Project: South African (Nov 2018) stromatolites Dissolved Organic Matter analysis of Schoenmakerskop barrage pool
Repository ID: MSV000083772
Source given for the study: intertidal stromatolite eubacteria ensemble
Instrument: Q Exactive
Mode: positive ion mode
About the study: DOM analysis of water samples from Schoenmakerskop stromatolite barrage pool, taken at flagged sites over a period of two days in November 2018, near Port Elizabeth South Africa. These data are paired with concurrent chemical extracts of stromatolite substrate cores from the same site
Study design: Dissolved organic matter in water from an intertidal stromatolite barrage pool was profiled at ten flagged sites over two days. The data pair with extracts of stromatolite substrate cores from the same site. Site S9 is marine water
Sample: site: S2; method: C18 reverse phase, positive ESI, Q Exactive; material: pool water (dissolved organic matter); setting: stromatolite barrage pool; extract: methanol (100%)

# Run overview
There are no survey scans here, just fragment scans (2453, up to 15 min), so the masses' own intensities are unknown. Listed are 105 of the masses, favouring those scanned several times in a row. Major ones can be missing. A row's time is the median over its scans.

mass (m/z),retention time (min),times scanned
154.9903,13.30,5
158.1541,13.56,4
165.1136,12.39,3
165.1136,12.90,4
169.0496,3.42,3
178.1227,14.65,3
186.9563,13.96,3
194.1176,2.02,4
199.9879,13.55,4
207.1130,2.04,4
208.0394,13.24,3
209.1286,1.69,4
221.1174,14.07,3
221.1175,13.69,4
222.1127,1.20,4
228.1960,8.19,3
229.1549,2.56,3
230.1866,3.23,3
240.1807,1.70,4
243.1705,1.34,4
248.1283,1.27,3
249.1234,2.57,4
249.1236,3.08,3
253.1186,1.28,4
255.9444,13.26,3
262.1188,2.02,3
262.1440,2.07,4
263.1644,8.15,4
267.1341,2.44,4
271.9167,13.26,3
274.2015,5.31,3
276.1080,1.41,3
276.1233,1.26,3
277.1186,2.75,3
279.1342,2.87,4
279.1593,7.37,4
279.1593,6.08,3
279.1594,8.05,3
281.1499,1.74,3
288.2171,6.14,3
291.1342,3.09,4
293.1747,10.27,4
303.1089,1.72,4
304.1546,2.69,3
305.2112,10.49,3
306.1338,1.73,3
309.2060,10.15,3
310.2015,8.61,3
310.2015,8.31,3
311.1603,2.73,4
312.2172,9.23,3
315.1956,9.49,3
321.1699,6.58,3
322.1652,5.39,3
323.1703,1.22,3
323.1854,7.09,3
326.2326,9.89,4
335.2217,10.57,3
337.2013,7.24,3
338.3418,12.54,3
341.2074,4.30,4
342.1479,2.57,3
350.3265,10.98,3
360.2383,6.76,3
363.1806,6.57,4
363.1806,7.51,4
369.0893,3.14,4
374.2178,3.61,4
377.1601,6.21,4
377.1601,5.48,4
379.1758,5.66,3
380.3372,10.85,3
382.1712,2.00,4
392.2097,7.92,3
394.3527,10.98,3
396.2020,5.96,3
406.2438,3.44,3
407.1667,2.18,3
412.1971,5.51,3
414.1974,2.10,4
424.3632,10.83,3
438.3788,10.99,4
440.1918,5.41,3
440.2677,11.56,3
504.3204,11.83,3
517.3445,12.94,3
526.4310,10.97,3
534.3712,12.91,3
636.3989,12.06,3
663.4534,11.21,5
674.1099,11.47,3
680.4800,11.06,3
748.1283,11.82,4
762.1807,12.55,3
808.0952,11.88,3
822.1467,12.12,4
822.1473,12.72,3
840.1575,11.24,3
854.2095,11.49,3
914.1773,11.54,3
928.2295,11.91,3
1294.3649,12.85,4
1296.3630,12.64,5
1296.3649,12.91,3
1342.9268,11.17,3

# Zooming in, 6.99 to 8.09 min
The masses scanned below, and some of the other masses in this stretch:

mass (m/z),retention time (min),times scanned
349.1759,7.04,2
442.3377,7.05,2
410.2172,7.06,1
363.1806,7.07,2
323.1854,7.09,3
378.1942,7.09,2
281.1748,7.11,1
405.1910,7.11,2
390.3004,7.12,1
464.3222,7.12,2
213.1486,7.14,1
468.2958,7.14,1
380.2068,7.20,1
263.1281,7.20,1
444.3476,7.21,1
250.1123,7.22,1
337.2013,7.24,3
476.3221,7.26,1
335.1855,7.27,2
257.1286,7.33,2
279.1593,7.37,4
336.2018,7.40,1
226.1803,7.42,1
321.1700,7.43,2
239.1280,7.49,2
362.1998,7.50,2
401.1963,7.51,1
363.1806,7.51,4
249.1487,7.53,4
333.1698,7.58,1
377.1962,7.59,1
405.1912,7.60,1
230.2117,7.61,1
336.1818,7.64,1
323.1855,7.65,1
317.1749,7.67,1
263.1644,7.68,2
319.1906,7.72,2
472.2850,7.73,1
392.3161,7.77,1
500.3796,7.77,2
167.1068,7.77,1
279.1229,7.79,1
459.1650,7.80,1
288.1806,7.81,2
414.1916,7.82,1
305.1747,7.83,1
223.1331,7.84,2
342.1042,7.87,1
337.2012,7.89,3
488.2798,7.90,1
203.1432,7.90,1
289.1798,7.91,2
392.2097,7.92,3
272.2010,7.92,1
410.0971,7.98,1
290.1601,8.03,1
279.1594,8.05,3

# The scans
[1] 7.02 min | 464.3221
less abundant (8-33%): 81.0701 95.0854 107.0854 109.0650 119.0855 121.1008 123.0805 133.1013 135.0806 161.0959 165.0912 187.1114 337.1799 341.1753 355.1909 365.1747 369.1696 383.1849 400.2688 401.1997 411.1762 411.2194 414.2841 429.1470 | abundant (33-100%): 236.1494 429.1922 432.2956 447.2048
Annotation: Ion formula probably C23H46NO8+.
Assigned peaks:
  432.2956 C22H42NO7+ loss of CH4O
  414.2841 C22H40NO6+
  400.2688 C21H38NO6+
  236.1494 C10H22NO5+
  187.1114 C13H15O+
  165.0912 C10H13O2+
  161.0959 C11H13O+
  135.0806 C9H11O+
  133.1013 C10H13+
  123.0805 C8H11O+
  119.0855 C9H11+
  109.0650 C7H9O+
  107.0854 C8H11+
  95.0854 C7H11+
  81.0701 C6H9+

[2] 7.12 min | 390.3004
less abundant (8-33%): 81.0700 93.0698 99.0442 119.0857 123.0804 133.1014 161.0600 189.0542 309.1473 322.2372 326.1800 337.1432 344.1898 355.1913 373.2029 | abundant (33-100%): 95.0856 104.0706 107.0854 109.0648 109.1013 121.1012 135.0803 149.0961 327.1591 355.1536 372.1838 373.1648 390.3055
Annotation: Neutral losses: C5H8 to 322.2372. Small ions: 149.0961 C10H13O+, 135.0803 C9H11O+, 133.1014 C10H13+, 123.0804 C8H11O+, 119.0857 C9H11+, 109.1013 C8H13+, 109.0648 C7H9O+, 107.0854 C8H11+, 104.0706 C4H10NO2+, 99.0442 C5H7O2+, 95.0856 C7H11+, 93.0698 C7H9+, 81.0700 C6H9+.

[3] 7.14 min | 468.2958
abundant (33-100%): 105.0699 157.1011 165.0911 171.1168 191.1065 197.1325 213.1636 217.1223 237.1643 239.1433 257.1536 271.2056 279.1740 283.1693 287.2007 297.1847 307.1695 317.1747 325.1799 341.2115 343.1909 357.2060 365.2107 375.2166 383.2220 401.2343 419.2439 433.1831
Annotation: C25H42NO7+; most likely C25H38O7 as [M+NH4]+. No structure assigned.
Assigned peaks:
  419.2439 C24H35O6+
  383.2220 C24H31O4+
  375.2166 C22H31O5+
  365.2107 C24H29O3+
  357.2060 C22H29O4+
  341.2115 C22H29O3+
  287.2007 C19H27O2+
  271.2056 C19H27O+
  257.1536 C17H21O2+
  239.1433 C17H19O+
  237.1643 C18H21+
  217.1223 C14H17O2+
  213.1636 C16H21+
  197.1325 C15H17+
  191.1065 C12H15O2+
  171.1168 C13H15+
  165.0911 C10H13O2+
  157.1011 C12H13+
  105.0699 C8H9+

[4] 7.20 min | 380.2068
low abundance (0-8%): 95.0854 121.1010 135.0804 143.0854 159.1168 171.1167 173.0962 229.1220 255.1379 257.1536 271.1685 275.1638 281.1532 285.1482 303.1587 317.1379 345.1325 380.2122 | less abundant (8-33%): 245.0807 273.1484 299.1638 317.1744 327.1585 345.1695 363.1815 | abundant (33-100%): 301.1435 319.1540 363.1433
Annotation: C20H30NO6+; most likely C20H26O6 as [M+NH4]+. No structure assigned.
Assigned peaks:
  363.1815 C20H27O6+ loss of NH3
  345.1695 C20H25O5+ loss of H2O + NH3
  327.1585 C20H23O4+ loss of 2 H2O + NH3
  319.1540 C18H23O5+ loss of C2H7NO
  317.1744 C19H25O4+ loss of CH5NO2
  317.1379 C18H21O5+
  303.1587 C18H23O4+ loss of C2H7NO2
  301.1435 C18H21O4+
  299.1638 C19H23O3+
  285.1482 C18H21O3+
  281.1532 C19H21O2+
  275.1638 C17H23O3+
  273.1484 C17H21O3+
  271.1685 C18H23O2+
  257.1536 C17H21O2+
  255.1379 C17H19O2+
  229.1220 C15H17O2+
  173.0962 C12H13O+
  171.1167 C13H15+
  159.1168 C12H15+
  143.0854 C11H11+
  135.0804 C9H11O+
  95.0854 C7H11+

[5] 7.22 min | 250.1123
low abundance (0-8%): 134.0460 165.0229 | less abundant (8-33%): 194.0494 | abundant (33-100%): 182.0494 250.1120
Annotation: [M+H]+ of C11H15N5S; best candidate, uncertain: N-(3-methylbut-2-enyl)-2-methylsulfanyl-7H-purin-6-amine, CSc1nc(NCC=C(C)C)c2[nH]cnc2n1.
Assigned peaks:
  250.1120 precursor
  194.0494 C7H8N5S+ loss of C4H8
  182.0494 C6H8N5S+ loss of C5H8
  134.0460 C5H4N5+
Possible structures for C11H15N5S [M+H]+ (probability):
  N-(3-methylbut-2-enyl)-2-methylsulfanyl-7H-purin-6-amine, CSc1nc(NCC=C(C)C)c2[nH]cnc2n1, p=0.61
  other, p=0.39

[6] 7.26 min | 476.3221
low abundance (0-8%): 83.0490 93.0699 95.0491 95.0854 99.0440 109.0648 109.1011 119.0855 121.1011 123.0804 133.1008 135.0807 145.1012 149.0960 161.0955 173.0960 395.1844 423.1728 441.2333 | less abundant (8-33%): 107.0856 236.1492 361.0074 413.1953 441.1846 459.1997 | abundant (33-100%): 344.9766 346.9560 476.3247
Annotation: Small ions: 149.0960 C10H13O+, 145.1012 C11H13+, 135.0807 C9H11O+, 133.1008 C10H13+, 123.0804 C8H11O+, 119.0855 C9H11+, 109.1011 C8H13+, 109.0648 C7H9O+, 107.0856 C8H11+, 99.0440 C5H7O2+, 95.0854 C7H11+, 95.0491 C6H7O+, 93.0699 C7H9+, 83.0490 C5H7O+.

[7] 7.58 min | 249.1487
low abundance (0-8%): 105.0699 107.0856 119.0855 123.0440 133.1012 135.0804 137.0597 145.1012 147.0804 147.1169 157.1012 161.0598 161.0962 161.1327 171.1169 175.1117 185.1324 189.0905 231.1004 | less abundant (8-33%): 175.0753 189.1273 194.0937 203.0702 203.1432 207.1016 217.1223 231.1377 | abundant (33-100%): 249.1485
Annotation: C15H21O3+; most likely C15H20O3 as [M+H]+. No structure assigned.
Assigned peaks:
  249.1485 precursor
  231.1377 C15H19O2+ loss of H2O
  217.1223 C14H17O2+ loss of CH4O
  207.1016 C12H15O3+ loss of C3H6
  203.1432 C14H19O+ loss of CH2O2
  194.0937 C11H14O3+•
  189.1273 C13H17O+ loss of C2H4O2
  189.0905 C12H13O2+ loss of C3H8O
  185.1324 C14H17+ loss of CH2O2 + H2O
  175.1117 C12H15O+ loss of C3H6O2
  175.0753 C11H11O2+ loss of C4H10O
  171.1169 C13H15+ loss of C2H6O3
  161.1327 C12H17+ loss of C3H4O3
  161.0962 C11H13O+ loss of C4H8O2
  161.0598 C10H9O2+ loss of C5H12O
  157.1012 C12H13+ loss of C3H8O3
  147.1169 C11H15+
  147.0804 C10H11O+
  145.1012 C11H13+
  137.0597 C8H9O2+
  135.0804 C9H11O+
  133.1012 C10H13+
  123.0440 C7H7O2+
  119.0855 C9H11+
  107.0856 C8H11+
  105.0699 C8H9+

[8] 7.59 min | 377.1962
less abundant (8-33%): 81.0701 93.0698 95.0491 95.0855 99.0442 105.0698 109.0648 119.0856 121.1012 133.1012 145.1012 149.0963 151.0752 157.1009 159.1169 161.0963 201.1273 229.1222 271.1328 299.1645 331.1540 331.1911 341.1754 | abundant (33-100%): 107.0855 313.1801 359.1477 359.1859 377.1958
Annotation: C21H29O6+; most likely C21H28O6 as [M+H]+. No structure assigned.
Assigned peaks:
  377.1958 precursor
  359.1859 C21H27O5+ loss of H2O
  341.1754 C21H25O4+ loss of 2 H2O
  331.1911 C20H27O4+ loss of CH2O2
  331.1540 C19H23O5+ loss of C2H6O
  313.1801 C20H25O3+ loss of CH2O2 + H2O
  299.1645 C19H23O3+ loss of C2H6O3
  271.1328 C17H19O3+
  229.1222 C15H17O2+
  201.1273 C14H17O+
  161.0963 C11H13O+
  159.1169 C12H15+
  157.1009 C12H13+
  151.0752 C9H11O2+
  149.0963 C10H13O+
  145.1012 C11H13+
  133.1012 C10H13+
  119.0856 C9H11+
  109.0648 C7H9O+
  107.0855 C8H11+
  105.0698 C8H9+
  99.0442 C5H7O2+
  95.0855 C7H11+
  95.0491 C6H7O+
  93.0698 C7H9+
  81.0701 C6H9+

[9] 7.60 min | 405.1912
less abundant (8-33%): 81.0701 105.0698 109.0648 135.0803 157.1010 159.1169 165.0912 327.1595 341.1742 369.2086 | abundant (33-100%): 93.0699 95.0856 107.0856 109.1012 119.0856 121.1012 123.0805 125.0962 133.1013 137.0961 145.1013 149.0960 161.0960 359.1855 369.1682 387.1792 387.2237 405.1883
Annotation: The ion is C22H29O7+.
Assigned peaks:
  405.1883 precursor
  387.1792 C22H27O6+ loss of H2O
  359.1855 C21H27O5+ loss of CH2O2
  341.1742 C21H25O4+ loss of CH2O2 + H2O
  327.1595 C20H23O4+ loss of C2H6O3
  165.0912 C10H13O2+
  161.0960 C11H13O+
  159.1169 C12H15+
  157.1010 C12H13+
  149.0960 C10H13O+
  145.1013 C11H13+
  137.0961 C9H13O+
  135.0803 C9H11O+
  133.1013 C10H13+
  125.0962 C8H13O+
  123.0805 C8H11O+
  119.0856 C9H11+
  109.1012 C8H13+
  109.0648 C7H9O+
  107.0856 C8H11+
  105.0698 C8H9+
  95.0856 C7H11+
  93.0699 C7H9+
  81.0701 C6H9+

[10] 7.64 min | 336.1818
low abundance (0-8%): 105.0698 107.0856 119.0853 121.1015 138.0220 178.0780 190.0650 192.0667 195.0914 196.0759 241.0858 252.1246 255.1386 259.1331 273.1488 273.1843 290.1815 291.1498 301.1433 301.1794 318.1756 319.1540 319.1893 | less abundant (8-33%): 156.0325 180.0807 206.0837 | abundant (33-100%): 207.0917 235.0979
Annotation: [M+H]+ of C19H21N5O, probably N-[[4-[2-(2H-tetrazol-5-yl)phenyl]phenyl]methyl]pentanamide, CCCCC(=O)NCc1ccc(-c2ccccc2-c2nn[nH]n2)cc1. Class: Benzene and substituted derivatives.
Assigned peaks:
  235.0979 C14H11N4+ from *Cc1ccc(-c2ccccc2-c2nn[nH]n2)cc1
  207.0917 C14H11N2+
  190.0650 C14H8N+
  180.0807 C13H10N+
Possible structures for C19H21N5O [M+H]+ (probability):
  N-[[4-[2-(2H-tetrazol-5-yl)phenyl]phenyl]methyl]pentanamide, CCCCC(=O)NCc1ccc(-c2ccccc2-c2nn[nH]n2)cc1, p=0.72
  other, p=0.28

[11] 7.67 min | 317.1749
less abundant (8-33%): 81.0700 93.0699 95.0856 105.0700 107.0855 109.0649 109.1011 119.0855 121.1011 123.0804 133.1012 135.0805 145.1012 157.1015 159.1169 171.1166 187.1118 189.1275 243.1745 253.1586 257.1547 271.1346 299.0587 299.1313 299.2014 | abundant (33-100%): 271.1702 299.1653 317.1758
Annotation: The ion is C19H25O4+.
Assigned peaks:
  317.1758 precursor
  253.1586 C18H21O+ loss of CH2O2 + H2O
  243.1745 C17H23O+ loss of C2H2O3
  189.1275 C13H17O+
  187.1118 C13H15O+
  171.1166 C13H15+
  159.1169 C12H15+
  157.1015 C12H13+
  145.1012 C11H13+
  135.0805 C9H11O+
  133.1012 C10H13+
  123.0804 C8H11O+
  119.0855 C9H11+
  109.1011 C8H13+
  109.0649 C7H9O+
  107.0855 C8H11+
  105.0700 C8H9+
  95.0856 C7H11+
  93.0699 C7H9+
  81.0700 C6H9+

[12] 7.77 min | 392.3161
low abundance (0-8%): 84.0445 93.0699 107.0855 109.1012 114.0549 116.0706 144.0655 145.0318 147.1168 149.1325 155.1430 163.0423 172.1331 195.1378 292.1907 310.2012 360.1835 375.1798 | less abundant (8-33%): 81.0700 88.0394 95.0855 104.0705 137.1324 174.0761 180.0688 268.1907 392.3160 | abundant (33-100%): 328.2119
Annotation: The ion is C24H42NO3+. This scan alone may not settle the call. Some main peaks are unassigned, so the spectrum may be mixed.

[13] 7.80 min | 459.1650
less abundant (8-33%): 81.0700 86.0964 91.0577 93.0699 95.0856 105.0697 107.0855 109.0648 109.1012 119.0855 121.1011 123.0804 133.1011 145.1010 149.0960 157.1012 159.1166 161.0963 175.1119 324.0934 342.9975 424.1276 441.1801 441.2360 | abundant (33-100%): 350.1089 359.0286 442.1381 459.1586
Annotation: Neutral losses: NH3 to 442.1381, H2O + NH3 to 424.1276. Small ions: 159.1166 C12H15+, 157.1012 C12H13+, 149.0960 C10H13O+, 145.1010 C11H13+, 133.1011 C10H13+, 123.0804 C8H11O+, 119.0855 C9H11+, 109.1012 C8H13+, 109.0648 C7H9O+, 107.0855 C8H11+, 105.0697 C8H9+, 95.0856 C7H11+, 93.0699 C7H9+, 86.0964 C5H12N+, 81.0700 C6H9+.

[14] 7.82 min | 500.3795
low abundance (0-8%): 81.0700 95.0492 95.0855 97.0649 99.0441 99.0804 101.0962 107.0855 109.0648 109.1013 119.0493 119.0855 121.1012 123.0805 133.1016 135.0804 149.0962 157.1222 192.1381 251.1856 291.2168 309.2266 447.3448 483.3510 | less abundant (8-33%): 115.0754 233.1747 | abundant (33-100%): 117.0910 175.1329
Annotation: [M+NH4]+ of C24H50O9, probably PPG (8), CC(O)COC(C)COC(C)COC(C)COC(C)COC(C)COC(C)COC(C)CO. Class: Organooxygen compounds.
Assigned peaks:
  483.3510 C24H51O9+ loss of NH3
  233.1747 C12H25O4+
  192.1381 C12H18NO+
  175.1329 C9H19O3+
  117.0910 C6H13O2+
  115.0754 C6H11O2+
  101.0962 C6H13O+
  99.0804 C6H11O+
Possible structures for C24H50O9 [M+NH4]+ (probability):
  PPG (8), CC(O)COC(C)COC(C)COC(C)COC(C)COC(C)COC(C)COC(C)CO, p=0.76
  OCCCOCCCOCCCOCCCOCCCOCCCOCCCOCCCO, p=0.05
  CC(O)COC(C)COC(C)COC(C)COCC(C)OCC(C)OCC(C)OCC(C)O, p=0.04
  other, p=0.15

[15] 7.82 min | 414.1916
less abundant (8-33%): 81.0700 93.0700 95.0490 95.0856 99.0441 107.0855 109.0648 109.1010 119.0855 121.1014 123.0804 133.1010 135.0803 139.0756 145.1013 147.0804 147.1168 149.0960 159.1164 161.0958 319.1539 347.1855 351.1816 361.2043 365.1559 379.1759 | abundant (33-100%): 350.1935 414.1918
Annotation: Small ions: 159.1164 C12H15+, 149.0960 C10H13O+, 147.1168 C11H15+, 145.1013 C11H13+, 139.0756 C8H11O2+, 135.0803 C9H11O+, 133.1010 C10H13+, 123.0804 C8H11O+, 119.0855 C9H11+, 109.1010 C8H13+, 109.0648 C7H9O+, 107.0855 C8H11+, 99.0441 C5H7O2+, 95.0856 C7H11+, 95.0490 C6H7O+, 93.0700 C7H9+, 81.0700 C6H9+.

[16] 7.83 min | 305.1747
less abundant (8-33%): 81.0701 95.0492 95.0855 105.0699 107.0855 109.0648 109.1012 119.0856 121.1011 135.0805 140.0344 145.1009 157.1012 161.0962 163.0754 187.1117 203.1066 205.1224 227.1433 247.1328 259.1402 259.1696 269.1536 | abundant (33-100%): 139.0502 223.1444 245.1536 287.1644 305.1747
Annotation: The ion is C18H25O4+.
Assigned peaks:
  305.1747 precursor
  287.1644 C18H23O3+ loss of H2O
  269.1536 C18H21O2+ loss of 2 H2O
  259.1696 C17H23O2+ loss of CH2O2
  247.1328 C15H19O3+ loss of C3H6O
  245.1536 C16H21O2+ loss of C2H4O2
  227.1433 C16H19O+ loss of C2H6O3
  205.1224 C13H17O2+
  203.1066 C13H15O2+
  187.1117 C13H15O+
  163.0754 C10H11O2+
  161.0962 C11H13O+
  157.1012 C12H13+
  145.1009 C11H13+
  135.0805 C9H11O+
  119.0856 C9H11+
  109.1012 C8H13+
  109.0648 C7H9O+
  107.0855 C8H11+
  105.0699 C8H9+
  95.0855 C7H11+
  95.0492 C6H7O+
  81.0701 C6H9+

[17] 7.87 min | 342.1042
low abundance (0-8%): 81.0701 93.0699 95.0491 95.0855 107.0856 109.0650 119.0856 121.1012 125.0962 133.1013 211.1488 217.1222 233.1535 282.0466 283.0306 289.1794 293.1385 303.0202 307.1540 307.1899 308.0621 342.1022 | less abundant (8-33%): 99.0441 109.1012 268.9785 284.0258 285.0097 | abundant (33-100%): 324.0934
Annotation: Neutral losses: H2O to 324.0934. Small ions: 109.1012 C8H13+, 99.0441 C5H7O2+. Candidate ion formulas, none certain: C15H21ClN3O2S+, score 0.17.

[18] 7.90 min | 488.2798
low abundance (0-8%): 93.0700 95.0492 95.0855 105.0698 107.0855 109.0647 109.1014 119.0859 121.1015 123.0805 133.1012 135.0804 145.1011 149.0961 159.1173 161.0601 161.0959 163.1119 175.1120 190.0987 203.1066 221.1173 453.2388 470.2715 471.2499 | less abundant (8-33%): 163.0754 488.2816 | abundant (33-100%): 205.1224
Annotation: Ion formula probably C31H38NO4+.
Assigned peaks:
  488.2816 precursor
  221.1173 C13H17O3+
  205.1224 C13H17O2+
  203.1066 C13H15O2+
  163.0754 C10H11O2+

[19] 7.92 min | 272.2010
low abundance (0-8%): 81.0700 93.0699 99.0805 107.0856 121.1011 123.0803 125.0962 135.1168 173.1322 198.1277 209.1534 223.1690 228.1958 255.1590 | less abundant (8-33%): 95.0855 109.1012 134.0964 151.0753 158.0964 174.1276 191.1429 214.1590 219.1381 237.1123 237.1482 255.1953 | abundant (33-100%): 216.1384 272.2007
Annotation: Ion formula probably C18H26NO+.
Assigned peaks:
  272.2007 precursor
  216.1384 C14H18NO+ loss of C4H8
  214.1590 C15H20N+ loss of C3H6O
  198.1277 C14H16N+ loss of C4H10O
  191.1429 C13H19O+ loss of C5H7N
  174.1276 C12H16N+ loss of C6H10O
  173.1322 C13H17+ loss of C5H9NO
  158.0964 C11H12N+
  135.1168 C10H15+
  134.0964 C9H12N+
  125.0962 C8H13O+
  123.0803 C8H11O+
  109.1012 C8H13+
  107.0856 C8H11+
  99.0805 C6H11O+
  95.0855 C7H11+
  93.0699 C7H9+
  81.0700 C6H9+

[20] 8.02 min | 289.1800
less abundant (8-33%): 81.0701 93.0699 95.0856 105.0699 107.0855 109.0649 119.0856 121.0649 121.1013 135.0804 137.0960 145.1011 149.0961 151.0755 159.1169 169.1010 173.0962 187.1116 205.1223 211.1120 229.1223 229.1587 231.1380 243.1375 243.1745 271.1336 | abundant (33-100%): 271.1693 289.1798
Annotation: The ion is C18H25O3+.
Assigned peaks:
  289.1798 precursor
  271.1693 C18H23O2+ loss of H2O
  243.1745 C17H23O+ loss of CH2O2
  243.1375 C16H19O2+ loss of C2H6O
  231.1380 C15H19O2+ loss of C3H6O
  229.1587 C16H21O+ loss of C2H4O2
  229.1223 C15H17O2+ loss of C3H8O
  211.1120 C15H15O+
  205.1223 C13H17O2+ loss of C5H8O
  187.1116 C13H15O+
  173.0962 C12H13O+
  169.1010 C13H13+
  159.1169 C12H15+
  151.0755 C9H11O2+
  149.0961 C10H13O+
  145.1011 C11H13+
  137.0960 C9H13O+
  135.0804 C9H11O+
  121.0649 C8H9O+
  119.0856 C9H11+
  109.0649 C7H9O+
  107.0855 C8H11+
  105.0699 C8H9+
  95.0856 C7H11+
  93.0699 C7H9+
  81.0701 C6H9+

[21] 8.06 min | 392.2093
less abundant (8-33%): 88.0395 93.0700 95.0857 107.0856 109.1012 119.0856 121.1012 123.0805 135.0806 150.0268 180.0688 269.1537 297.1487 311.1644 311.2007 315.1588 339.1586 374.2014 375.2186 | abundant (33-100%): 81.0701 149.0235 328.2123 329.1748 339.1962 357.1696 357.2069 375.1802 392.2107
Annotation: C18H34NO6S+; most likely C18H33NO6S as [M+H]+. No structure assigned. This scan alone may not settle the call.
Assigned peaks:
  392.2107 precursor
  328.2123 C17H30NO5+ loss of CH4OS
  180.0688 C6H14NO3S+
  149.0235 C8H5O3+
  135.0806 C9H11O+
  123.0805 C8H11O+
  119.0856 C9H11+
  109.1012 C8H13+
  107.0856 C8H11+
  95.0857 C7H11+
  93.0700 C7H9+
  88.0395 C3H6NO2+
  81.0701 C6H9+

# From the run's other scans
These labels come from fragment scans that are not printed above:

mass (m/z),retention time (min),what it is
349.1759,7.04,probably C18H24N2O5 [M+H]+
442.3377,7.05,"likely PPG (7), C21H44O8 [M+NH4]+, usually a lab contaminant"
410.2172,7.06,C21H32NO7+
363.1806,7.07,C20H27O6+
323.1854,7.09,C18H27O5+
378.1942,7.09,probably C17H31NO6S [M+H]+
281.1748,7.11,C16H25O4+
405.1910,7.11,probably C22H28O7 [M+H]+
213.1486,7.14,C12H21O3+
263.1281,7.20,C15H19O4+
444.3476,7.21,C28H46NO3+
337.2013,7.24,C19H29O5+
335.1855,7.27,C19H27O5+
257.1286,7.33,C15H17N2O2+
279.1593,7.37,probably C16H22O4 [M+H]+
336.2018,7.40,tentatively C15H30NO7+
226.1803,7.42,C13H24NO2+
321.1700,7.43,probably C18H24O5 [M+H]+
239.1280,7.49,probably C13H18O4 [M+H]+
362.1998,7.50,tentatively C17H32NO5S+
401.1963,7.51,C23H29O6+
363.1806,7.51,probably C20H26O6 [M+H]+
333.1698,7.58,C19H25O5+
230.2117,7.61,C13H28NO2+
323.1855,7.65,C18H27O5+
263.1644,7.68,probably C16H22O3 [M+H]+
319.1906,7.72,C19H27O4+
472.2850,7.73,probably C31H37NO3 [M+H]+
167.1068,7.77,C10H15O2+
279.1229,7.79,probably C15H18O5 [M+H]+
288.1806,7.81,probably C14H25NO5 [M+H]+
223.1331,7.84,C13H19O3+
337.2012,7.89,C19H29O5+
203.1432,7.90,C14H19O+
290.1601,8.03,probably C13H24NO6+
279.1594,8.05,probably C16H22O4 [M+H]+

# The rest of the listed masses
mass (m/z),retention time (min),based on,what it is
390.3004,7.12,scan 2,no label
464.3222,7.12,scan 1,tentatively C23H46NO8+
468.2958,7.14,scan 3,probably C25H38O7 [M+NH4]+
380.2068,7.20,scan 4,probably C20H26O6 [M+NH4]+
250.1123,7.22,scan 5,"tentatively N-(3-methylbut-2-enyl)-2-methylsulfanyl-7H-purin-6-amine, C11H15N5S [M+H]+"
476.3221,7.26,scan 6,no label
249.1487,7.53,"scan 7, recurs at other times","probably C15H20O3 [M+H]+ (perhaps background, or a peak's tail)"
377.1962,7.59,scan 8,probably C21H28O6 [M+H]+
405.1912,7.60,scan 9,C22H29O7+
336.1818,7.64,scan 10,"likely N-[[4-[2-(2H-tetrazol-5-yl)phenyl]phenyl]methyl]pentanamide, C19H21N5O [M+H]+"
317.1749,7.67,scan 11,C19H25O4+
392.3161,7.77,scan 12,probably C24H42NO3+ (the spectrum may be mixed)
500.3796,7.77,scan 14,"likely PPG (8), C24H50O9 [M+NH4]+, usually a lab contaminant"
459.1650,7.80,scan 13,no label
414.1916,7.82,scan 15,no label
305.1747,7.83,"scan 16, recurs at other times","C18H25O4+ (perhaps background, or a peak's tail)"
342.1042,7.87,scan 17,no label
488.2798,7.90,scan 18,tentatively C31H38NO4+
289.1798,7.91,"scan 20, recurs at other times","C18H25O3+ (perhaps background, or a peak's tail)"
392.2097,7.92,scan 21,probably C18H33NO6S [M+H]+
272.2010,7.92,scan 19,tentatively C18H26NO+
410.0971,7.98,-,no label